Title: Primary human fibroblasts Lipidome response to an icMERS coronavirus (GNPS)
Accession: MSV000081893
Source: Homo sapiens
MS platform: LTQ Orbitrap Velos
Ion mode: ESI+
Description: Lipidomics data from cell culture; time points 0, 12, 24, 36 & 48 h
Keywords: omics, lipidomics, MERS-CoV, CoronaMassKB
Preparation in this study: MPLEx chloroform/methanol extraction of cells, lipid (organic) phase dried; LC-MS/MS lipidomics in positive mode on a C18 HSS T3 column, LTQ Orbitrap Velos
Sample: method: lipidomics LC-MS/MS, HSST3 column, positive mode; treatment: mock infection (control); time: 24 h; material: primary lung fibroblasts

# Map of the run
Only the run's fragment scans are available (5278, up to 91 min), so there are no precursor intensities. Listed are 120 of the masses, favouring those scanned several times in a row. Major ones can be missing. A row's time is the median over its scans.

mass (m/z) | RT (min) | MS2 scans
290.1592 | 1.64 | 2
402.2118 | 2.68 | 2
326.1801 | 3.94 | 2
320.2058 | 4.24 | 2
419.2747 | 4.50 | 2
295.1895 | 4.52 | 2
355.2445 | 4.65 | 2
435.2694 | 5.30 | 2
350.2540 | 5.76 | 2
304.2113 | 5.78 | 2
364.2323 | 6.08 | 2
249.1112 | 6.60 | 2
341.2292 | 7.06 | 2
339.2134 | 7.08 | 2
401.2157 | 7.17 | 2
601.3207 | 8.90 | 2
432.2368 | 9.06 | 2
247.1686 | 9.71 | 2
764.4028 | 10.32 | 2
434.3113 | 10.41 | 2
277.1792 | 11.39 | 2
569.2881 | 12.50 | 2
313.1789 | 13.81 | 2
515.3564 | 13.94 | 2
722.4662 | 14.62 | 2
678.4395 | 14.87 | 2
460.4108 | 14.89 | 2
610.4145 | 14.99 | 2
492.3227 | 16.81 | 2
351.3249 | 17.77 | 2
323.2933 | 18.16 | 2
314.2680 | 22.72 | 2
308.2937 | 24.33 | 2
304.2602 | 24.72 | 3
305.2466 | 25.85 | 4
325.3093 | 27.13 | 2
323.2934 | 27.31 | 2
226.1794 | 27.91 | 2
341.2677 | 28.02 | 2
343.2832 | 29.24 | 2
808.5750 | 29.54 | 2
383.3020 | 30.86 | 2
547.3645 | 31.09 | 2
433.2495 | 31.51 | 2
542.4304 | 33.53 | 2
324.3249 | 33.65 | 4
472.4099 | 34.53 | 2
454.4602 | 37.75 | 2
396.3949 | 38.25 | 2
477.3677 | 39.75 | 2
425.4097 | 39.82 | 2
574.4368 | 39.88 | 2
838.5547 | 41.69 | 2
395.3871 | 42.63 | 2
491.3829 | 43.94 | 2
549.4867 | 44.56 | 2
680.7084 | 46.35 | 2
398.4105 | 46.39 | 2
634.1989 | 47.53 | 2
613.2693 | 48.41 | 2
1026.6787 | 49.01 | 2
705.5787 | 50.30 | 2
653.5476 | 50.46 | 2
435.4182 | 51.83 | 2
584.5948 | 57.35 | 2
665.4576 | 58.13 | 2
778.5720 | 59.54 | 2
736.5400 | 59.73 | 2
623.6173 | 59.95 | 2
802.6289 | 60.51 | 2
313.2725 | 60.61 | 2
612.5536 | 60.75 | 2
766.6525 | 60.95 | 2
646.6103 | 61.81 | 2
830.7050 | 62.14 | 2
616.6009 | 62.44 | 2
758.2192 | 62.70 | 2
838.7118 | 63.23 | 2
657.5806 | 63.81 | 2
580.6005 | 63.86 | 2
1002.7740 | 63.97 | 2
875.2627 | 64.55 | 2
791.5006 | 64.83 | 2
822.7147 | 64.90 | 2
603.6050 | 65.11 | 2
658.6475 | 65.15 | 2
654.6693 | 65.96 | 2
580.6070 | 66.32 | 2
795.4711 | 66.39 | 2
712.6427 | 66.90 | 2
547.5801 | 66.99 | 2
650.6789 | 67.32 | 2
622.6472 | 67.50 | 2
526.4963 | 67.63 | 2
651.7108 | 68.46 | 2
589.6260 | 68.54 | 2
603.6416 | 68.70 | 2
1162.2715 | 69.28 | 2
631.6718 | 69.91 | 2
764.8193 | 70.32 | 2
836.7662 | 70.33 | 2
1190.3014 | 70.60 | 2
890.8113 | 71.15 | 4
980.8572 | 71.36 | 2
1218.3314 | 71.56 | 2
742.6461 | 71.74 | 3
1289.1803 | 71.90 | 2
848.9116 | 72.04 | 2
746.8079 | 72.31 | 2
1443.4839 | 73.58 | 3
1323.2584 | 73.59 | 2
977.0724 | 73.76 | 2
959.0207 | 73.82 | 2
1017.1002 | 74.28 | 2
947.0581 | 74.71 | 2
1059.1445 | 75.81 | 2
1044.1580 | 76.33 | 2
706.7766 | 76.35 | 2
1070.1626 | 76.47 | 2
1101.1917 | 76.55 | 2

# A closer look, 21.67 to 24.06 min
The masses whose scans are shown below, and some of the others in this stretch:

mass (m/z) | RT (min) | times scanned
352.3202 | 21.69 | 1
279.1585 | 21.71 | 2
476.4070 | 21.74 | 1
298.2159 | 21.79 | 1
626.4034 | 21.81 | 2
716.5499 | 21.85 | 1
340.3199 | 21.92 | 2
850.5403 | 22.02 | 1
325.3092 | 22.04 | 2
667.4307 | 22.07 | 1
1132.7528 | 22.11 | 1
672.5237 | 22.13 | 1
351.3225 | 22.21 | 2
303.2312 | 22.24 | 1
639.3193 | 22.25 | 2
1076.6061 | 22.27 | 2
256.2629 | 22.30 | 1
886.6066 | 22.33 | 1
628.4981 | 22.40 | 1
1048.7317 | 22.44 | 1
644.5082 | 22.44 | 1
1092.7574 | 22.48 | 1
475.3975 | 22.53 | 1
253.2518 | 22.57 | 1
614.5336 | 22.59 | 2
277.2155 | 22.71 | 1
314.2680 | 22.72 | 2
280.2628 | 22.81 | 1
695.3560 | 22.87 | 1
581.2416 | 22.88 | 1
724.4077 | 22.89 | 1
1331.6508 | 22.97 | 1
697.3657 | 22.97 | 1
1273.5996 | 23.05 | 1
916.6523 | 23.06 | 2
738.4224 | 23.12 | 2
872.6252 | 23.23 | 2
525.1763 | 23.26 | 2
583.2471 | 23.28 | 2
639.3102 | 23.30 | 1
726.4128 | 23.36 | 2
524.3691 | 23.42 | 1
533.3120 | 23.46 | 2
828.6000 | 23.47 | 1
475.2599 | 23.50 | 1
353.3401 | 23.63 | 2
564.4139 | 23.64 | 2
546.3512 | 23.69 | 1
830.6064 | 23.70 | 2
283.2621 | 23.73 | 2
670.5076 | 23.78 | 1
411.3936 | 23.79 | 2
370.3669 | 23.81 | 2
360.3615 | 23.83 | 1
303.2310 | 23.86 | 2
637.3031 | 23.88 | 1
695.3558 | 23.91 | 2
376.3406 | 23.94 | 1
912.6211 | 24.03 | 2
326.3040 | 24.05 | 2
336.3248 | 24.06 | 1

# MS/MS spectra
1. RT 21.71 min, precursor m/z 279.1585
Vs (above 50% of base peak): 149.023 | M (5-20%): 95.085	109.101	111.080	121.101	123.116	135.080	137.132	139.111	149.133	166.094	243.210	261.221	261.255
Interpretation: Ion C16H23O4+, likely [M+H]+ of C16H22O4; structure open. Confidence 0.96.
Chance of each structure for C16H22O4 [M+H]+:
- Dibutyl phthalate, CCCCOC(=O)c1ccccc1C(=O)OCCCC (0.20)
- Diisobutyl phthalate, CC(C)COC(=O)c1ccccc1C(=O)OCC(C)C (0.11)
- MEHP, CCCCC(CC)COC(=O)c1ccccc1C(=O)O (0.06)
- Octyl hydrogen phthalate, CCCCCCCCOC(=O)c1ccccc1C(=O)O (0.04)
- other (0.59)
Peaks:
- 95.085 C7H11+ (C9H12O4 lost)
- 109.101 C8H13+ (C8H10O4 lost)
- 111.080 C7H11O+ (C9H12O3 lost)
- 121.101 C9H13+ (C7H10O4 lost)
- 123.116 C9H15+ (C7H8O4 lost)
- 135.080 C9H11O+ (C7H12O3 lost)
- 137.132 C10H17+ (C6H6O4 lost)
- 139.111 C9H15O+ (C7H8O3 lost)
- 149.023 C8H5O3+ (C8H18O lost)
- 149.133 C11H17+ (C5H6O4 lost)

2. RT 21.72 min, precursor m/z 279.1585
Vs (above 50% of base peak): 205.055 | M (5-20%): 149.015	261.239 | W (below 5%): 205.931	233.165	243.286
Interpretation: Ion formula C16H23O4+; adduct and structure open. A better scan would help confirm this. Much of the strong signal is not assigned to this ion.

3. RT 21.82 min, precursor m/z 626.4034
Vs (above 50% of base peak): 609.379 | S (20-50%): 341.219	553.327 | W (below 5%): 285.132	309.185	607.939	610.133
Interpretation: Ion formula C37H56NO7+; adduct and structure open. A better scan would help confirm this. Confidence 0.93.
Peaks:
- 341.219 C18H31NO5+•
- 609.379 C37H53O7+ (NH3 lost)

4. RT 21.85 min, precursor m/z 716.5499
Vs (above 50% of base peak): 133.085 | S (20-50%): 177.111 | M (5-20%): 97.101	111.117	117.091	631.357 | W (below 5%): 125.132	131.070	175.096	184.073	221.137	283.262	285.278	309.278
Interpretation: [M+NH4]+ of C36H74O12; a weak lead is CCCCCCCCCCCCCCOCCOCCOCCOCCOCCOCCOCCOCCOCCOCCOCCO or something close to it. Confidence 0.52. Likely class: Organooxygen compounds.
Chance of each structure for C36H74O12 [M+NH4]+:
- CCCCCCCCCCCCCCOCCOCCOCCOCCOCCOCCOCCOCCOCCOCCOCCO (0.45)
- other (0.55)
Peaks:
- 97.101 C7H13+
- 111.117 C8H15+
- 117.091 C6H13O2+
- 131.070 C6H11O3+
- 133.085 C6H13O3+
- 177.111 C8H17O4+
- 283.262 C18H35O2+

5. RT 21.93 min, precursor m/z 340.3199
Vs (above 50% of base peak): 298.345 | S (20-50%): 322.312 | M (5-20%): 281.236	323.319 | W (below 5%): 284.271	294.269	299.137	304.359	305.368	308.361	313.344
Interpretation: Ion formula C21H42NO2+; adduct and structure open. A better scan would help confirm this. Much of the strong signal is not assigned to this ion.

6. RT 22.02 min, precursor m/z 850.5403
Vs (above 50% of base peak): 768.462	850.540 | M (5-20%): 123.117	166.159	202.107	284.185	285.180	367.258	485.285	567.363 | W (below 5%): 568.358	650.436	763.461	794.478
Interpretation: Low-mass fragments fit 166.159 C11H20N+, 123.117 C9H15+. No formula scored well. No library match.

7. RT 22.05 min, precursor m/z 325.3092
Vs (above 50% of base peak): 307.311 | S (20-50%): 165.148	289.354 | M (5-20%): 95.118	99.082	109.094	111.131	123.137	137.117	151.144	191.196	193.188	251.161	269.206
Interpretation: Ion formula C21H41O2+; adduct and structure open. A better scan would help confirm this. Much of the strong signal is not assigned to this ion.

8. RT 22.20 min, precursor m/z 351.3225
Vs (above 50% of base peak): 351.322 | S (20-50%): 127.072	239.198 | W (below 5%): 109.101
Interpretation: Ion C19H39N6+, likely [M+H]+ of C19H38N6; structure open. Confidence 0.80.
Chance of each structure for C19H38N6 [M+H]+:
- CC(C)(C)CC(C)(C)Nc1nc(N)nc(NC(C)(C)CC(C)(C)C)n1 (in silico) (0.18)
- other (0.82)
Peaks:
- 239.198 C11H23N6+ (C8H16 lost)
- 351.322 precursor

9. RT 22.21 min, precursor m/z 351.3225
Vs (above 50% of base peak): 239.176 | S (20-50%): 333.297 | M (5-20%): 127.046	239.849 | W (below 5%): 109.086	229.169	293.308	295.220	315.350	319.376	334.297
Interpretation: Tentative composition C19H39N6+. A better scan would help confirm this. Much of the strong signal is not assigned to this ion.

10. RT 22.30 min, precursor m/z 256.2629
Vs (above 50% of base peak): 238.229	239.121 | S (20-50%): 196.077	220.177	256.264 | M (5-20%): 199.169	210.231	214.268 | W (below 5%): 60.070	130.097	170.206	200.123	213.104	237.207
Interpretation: Tentative composition C16H34NO+.

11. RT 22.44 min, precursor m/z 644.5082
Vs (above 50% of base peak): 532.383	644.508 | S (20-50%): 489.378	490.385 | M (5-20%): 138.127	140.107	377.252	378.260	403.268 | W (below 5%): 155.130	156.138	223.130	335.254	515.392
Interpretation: Tentative formulas, best first: C36H70NO8+ 0.62. Assuming C36H70NO8+: peaks explained: 532.383 C28H54NO8+, 515.392 C29H55O7+, 489.378 C27H53O7+, 403.268 C21H39O7+, 377.252 C19H37O7+, 156.138 C9H18NO+, 140.107 C8H14NO+, 138.127 C9H16N+. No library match.

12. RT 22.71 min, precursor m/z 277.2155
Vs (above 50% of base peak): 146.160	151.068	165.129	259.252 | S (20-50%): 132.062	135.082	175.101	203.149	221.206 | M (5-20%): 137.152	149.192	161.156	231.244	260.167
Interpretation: Ion formula C18H29O2+; adduct and structure open. A better scan would help confirm this. Much of the strong signal is not assigned to this ion.

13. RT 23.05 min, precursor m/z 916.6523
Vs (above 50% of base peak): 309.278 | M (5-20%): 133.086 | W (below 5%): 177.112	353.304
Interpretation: [M+NH4]+ of C46H90O16; a weak lead is CCCCCCCCC=CCCCCCCCC(=O)OCCOCCOCCOCCOCCOCCOCCOCCOCCOCCOCCOCCOCCOCCO or something close to it. A better scan would help confirm this. Confidence 0.69.
Peaks:
- 133.086 C6H13O3+
- 309.278 C20H37O2+

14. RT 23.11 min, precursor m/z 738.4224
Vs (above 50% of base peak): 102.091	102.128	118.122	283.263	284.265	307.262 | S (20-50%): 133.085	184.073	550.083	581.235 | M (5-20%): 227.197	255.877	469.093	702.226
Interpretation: Low-mass fragments fit 118.122 C6H16NO+, 102.128 C6H16N+, 102.091 C5H12NO+. Tentative formulas, best first: C35H64NO15+ 0.21. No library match.

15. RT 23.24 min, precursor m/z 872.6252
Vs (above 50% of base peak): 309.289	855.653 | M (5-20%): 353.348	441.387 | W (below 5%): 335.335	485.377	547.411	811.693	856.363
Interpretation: Ion formula C44H90NO15+; adduct and structure open. A better scan would help confirm this. Much of the strong signal is not assigned to this ion.

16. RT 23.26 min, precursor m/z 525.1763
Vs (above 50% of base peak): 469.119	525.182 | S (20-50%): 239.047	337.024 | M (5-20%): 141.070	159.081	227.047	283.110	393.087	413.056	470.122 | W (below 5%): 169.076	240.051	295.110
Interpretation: Ion C25H35O8P2+, likely [M+H]+ of C25H34O8P2; structure open. Confidence 0.75.
Chance of each structure for C25H34O8P2 [M+H]+:
- CC(C)(C)c1ccc(OP2(=O)OCC3(CO2)COP(=O)(Oc2ccc(C(C)(C)C)cc2)OC3)cc1 (in silico) (0.12)
- CC(C)(C)c1ccccc1OP1(=O)OCC2(CO1)COP(=O)(Oc1ccccc1C(C)(C)C)OC2 (in silico) (0.05)
- other (0.83)
Peaks:
- 141.070 C11H9+
- 159.081 C11H11O+
- 227.047 C10H12O4P+
- 337.024 C11H15O8P2+ (C14H20 lost)
- 413.056 C17H19O8P2+ (C8H16 lost)
- 469.119 C21H27O8P2+ (C4H8 lost)
- 525.182 precursor

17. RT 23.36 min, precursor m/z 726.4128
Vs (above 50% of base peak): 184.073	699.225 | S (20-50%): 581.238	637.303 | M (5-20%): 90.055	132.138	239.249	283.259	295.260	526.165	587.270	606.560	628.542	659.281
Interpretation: Low-mass fragments fit 132.138 C7H18NO+, 90.055 C3H8NO2+. No formula scored well. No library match.

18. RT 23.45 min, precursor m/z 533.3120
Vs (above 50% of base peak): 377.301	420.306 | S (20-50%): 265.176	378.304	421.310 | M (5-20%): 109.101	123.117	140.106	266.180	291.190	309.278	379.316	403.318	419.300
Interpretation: Low-mass fragments fit 123.117 C9H15+, 109.101 C8H13+. No formula scored well. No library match.

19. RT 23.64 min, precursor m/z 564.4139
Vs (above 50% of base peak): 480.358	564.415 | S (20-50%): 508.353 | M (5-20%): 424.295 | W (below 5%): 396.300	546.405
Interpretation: Tentative composition C35H54N3O3+. Confidence 0.52.
Peaks:
- 424.295 C26H38N3O2+ (C9H16O lost)
- 480.358 C30H46N3O2+ (C5H8O lost)
- 508.353 C31H46N3O3+ (C4H8 lost)
- 564.415 precursor

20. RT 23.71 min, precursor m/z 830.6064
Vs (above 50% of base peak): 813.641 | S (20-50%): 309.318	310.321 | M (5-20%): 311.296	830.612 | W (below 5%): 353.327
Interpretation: Tentative composition C42H86NO14+. What was isolated is the M+2 isotope of that ion.

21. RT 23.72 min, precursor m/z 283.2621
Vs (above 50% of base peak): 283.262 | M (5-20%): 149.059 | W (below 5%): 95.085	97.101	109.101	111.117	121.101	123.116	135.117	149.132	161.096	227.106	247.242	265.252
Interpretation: Ion formula C18H35O2+; adduct and structure open. Confidence 1.00.
Peaks:
- 95.085 C7H11+ (C11H24O2 lost)
- 97.101 C7H13+ (C11H22O2 lost)
- 109.101 C8H13+ (C10H22O2 lost)
- 111.117 C8H15+ (C10H20O2 lost)
- 121.101 C9H13+
- 123.116 C9H15+ (C9H20O2 lost)
- 135.117 C10H15+
- 149.132 C11H17+
- 247.242 C18H31+ (2 H2O lost)
- 265.252 C18H33O+ (H2O lost)
- 283.262 precursor

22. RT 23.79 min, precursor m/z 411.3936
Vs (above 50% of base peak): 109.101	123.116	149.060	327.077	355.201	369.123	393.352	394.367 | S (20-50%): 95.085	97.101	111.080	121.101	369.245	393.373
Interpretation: Ion formula C25H51N2O2+; adduct and structure open. This ion alone may not settle the call.

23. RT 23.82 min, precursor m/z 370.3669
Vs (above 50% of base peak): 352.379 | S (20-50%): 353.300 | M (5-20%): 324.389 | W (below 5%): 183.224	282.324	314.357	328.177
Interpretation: Ion formula C23H48NO2+; adduct and structure open. A better scan would help confirm this. Much of the strong signal is not assigned to this ion.

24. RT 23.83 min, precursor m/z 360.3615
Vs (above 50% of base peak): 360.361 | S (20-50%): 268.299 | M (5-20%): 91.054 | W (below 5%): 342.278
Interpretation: [M]+ of C25H46N; a weak lead is Cetalkonium, CCCCCCCCCCCCCCCC[N+](C)(C)Cc1ccccc1 or something close to it. Confidence 0.60.
Peaks:
- 91.054 C7H7+
- 268.299 C18H38N+ (C7H8 lost)
- 360.361 precursor

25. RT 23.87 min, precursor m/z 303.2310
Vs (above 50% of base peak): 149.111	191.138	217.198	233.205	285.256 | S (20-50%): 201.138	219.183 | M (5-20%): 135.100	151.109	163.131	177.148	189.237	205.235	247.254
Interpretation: Ion formula C20H31O2+; adduct and structure open. A better scan would help confirm this. Much of the strong signal is not assigned to this ion.

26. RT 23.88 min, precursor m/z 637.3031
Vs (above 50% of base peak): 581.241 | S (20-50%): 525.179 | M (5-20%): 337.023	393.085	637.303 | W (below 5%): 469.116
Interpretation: Neutral losses: C4H8 to 581.241. Tentative formulas, best first: C29H49O15+ 0.75. The first would be C29H48O15 as [M+H]+. Assuming C29H49O15+: fragments: 581.241 C25H41O15+, 525.179 C21H33O15+, 469.116 C17H25O15+, 393.085 C11H21O15+. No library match.

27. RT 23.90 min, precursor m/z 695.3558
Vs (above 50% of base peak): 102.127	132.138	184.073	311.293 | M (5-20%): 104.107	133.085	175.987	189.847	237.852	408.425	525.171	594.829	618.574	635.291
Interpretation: Low-mass fragments fit 132.138 C7H18NO+, 104.107 C5H14NO+, 102.127 C6H16N+. No formula scored well. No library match.

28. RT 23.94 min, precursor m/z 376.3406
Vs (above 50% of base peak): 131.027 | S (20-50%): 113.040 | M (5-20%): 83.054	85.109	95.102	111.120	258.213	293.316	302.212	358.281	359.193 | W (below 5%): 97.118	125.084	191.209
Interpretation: Tentative composition C21H46NO4+. A better scan would help confirm this.

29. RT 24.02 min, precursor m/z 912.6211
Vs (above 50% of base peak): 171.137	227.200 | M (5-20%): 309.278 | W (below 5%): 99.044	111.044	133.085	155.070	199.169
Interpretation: Tentative composition C46H90NO16+. Confidence 0.57.
Peaks:
- 171.137 C10H19O2+
- 227.200 C14H27O2+
- 309.278 C20H37O2+

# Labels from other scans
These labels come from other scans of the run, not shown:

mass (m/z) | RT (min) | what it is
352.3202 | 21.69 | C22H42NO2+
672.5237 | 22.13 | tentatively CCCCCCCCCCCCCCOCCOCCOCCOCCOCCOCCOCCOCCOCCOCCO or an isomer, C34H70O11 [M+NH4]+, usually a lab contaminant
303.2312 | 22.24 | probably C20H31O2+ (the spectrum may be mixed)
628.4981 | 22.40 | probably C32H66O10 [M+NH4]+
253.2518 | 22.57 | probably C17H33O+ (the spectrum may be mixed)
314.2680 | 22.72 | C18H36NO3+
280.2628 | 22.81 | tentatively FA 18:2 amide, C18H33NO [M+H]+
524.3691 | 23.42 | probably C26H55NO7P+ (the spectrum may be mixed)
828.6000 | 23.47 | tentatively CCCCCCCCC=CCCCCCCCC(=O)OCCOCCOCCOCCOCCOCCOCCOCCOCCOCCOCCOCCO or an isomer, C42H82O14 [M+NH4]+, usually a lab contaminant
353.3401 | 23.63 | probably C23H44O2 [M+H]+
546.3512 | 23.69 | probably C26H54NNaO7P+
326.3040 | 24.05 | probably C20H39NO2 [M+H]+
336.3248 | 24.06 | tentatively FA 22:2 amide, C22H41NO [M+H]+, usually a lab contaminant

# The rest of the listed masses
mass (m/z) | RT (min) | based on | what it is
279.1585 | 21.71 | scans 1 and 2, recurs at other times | probably C16H22O4 [M+H]+ (perhaps background, or a peak's tail)
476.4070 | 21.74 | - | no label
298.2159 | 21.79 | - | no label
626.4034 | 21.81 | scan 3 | probably C37H56NO7+
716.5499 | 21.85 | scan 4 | tentatively CCCCCCCCCCCCCCOCCOCCOCCOCCOCCOCCOCCOCCOCCOCCOCCO or an isomer, C36H74O12 [M+NH4]+, usually a lab contaminant
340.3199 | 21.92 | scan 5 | probably C21H42NO2+ (the spectrum may be mixed)
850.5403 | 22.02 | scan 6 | no label
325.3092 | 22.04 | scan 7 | probably C21H41O2+ (the spectrum may be mixed)
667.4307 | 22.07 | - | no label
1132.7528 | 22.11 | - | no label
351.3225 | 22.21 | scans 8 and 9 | probably C19H38N6 [M+H]+
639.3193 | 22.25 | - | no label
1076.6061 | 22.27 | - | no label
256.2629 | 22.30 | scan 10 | tentatively C16H34NO+
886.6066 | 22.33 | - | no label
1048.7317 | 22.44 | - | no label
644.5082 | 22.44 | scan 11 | no label
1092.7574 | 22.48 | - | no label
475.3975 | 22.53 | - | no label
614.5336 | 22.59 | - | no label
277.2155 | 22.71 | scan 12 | probably C18H29O2+ (the spectrum may be mixed)
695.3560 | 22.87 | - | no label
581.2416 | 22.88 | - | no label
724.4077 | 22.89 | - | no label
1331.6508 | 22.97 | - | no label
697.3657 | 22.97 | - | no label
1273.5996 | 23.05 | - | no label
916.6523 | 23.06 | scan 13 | tentatively CCCCCCCCC=CCCCCCCCC(=O)OCCOCCOCCOCCOCCOCCOCCOCCOCCOCCOCCOCCOCCOCCO or an isomer, C46H90O16 [M+NH4]+, usually a lab contaminant
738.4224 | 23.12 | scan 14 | no label
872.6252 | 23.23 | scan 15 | probably C44H90NO15+ (the spectrum may be mixed)
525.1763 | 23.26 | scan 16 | probably C25H34O8P2 [M+H]+
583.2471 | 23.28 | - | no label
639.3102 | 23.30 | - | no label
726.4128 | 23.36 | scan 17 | no label
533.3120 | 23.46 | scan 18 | no label
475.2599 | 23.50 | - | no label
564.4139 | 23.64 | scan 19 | tentatively C35H54N3O3+
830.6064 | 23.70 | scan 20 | perhaps an isotope peak of C42H86NO14+
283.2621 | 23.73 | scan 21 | C18H35O2+
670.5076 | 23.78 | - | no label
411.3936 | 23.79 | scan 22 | probably C25H51N2O2+
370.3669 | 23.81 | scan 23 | probably C23H48NO2+ (the spectrum may be mixed)
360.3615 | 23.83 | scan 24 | tentatively Cetalkonium or an isomer, C25H46N [M]+, usually a lab contaminant
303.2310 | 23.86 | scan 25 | probably C20H31O2+ (the spectrum may be mixed)
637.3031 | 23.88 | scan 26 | no label
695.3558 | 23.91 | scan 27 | no label
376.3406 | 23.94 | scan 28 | tentatively C21H46NO4+
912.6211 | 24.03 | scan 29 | tentatively C46H90NO16+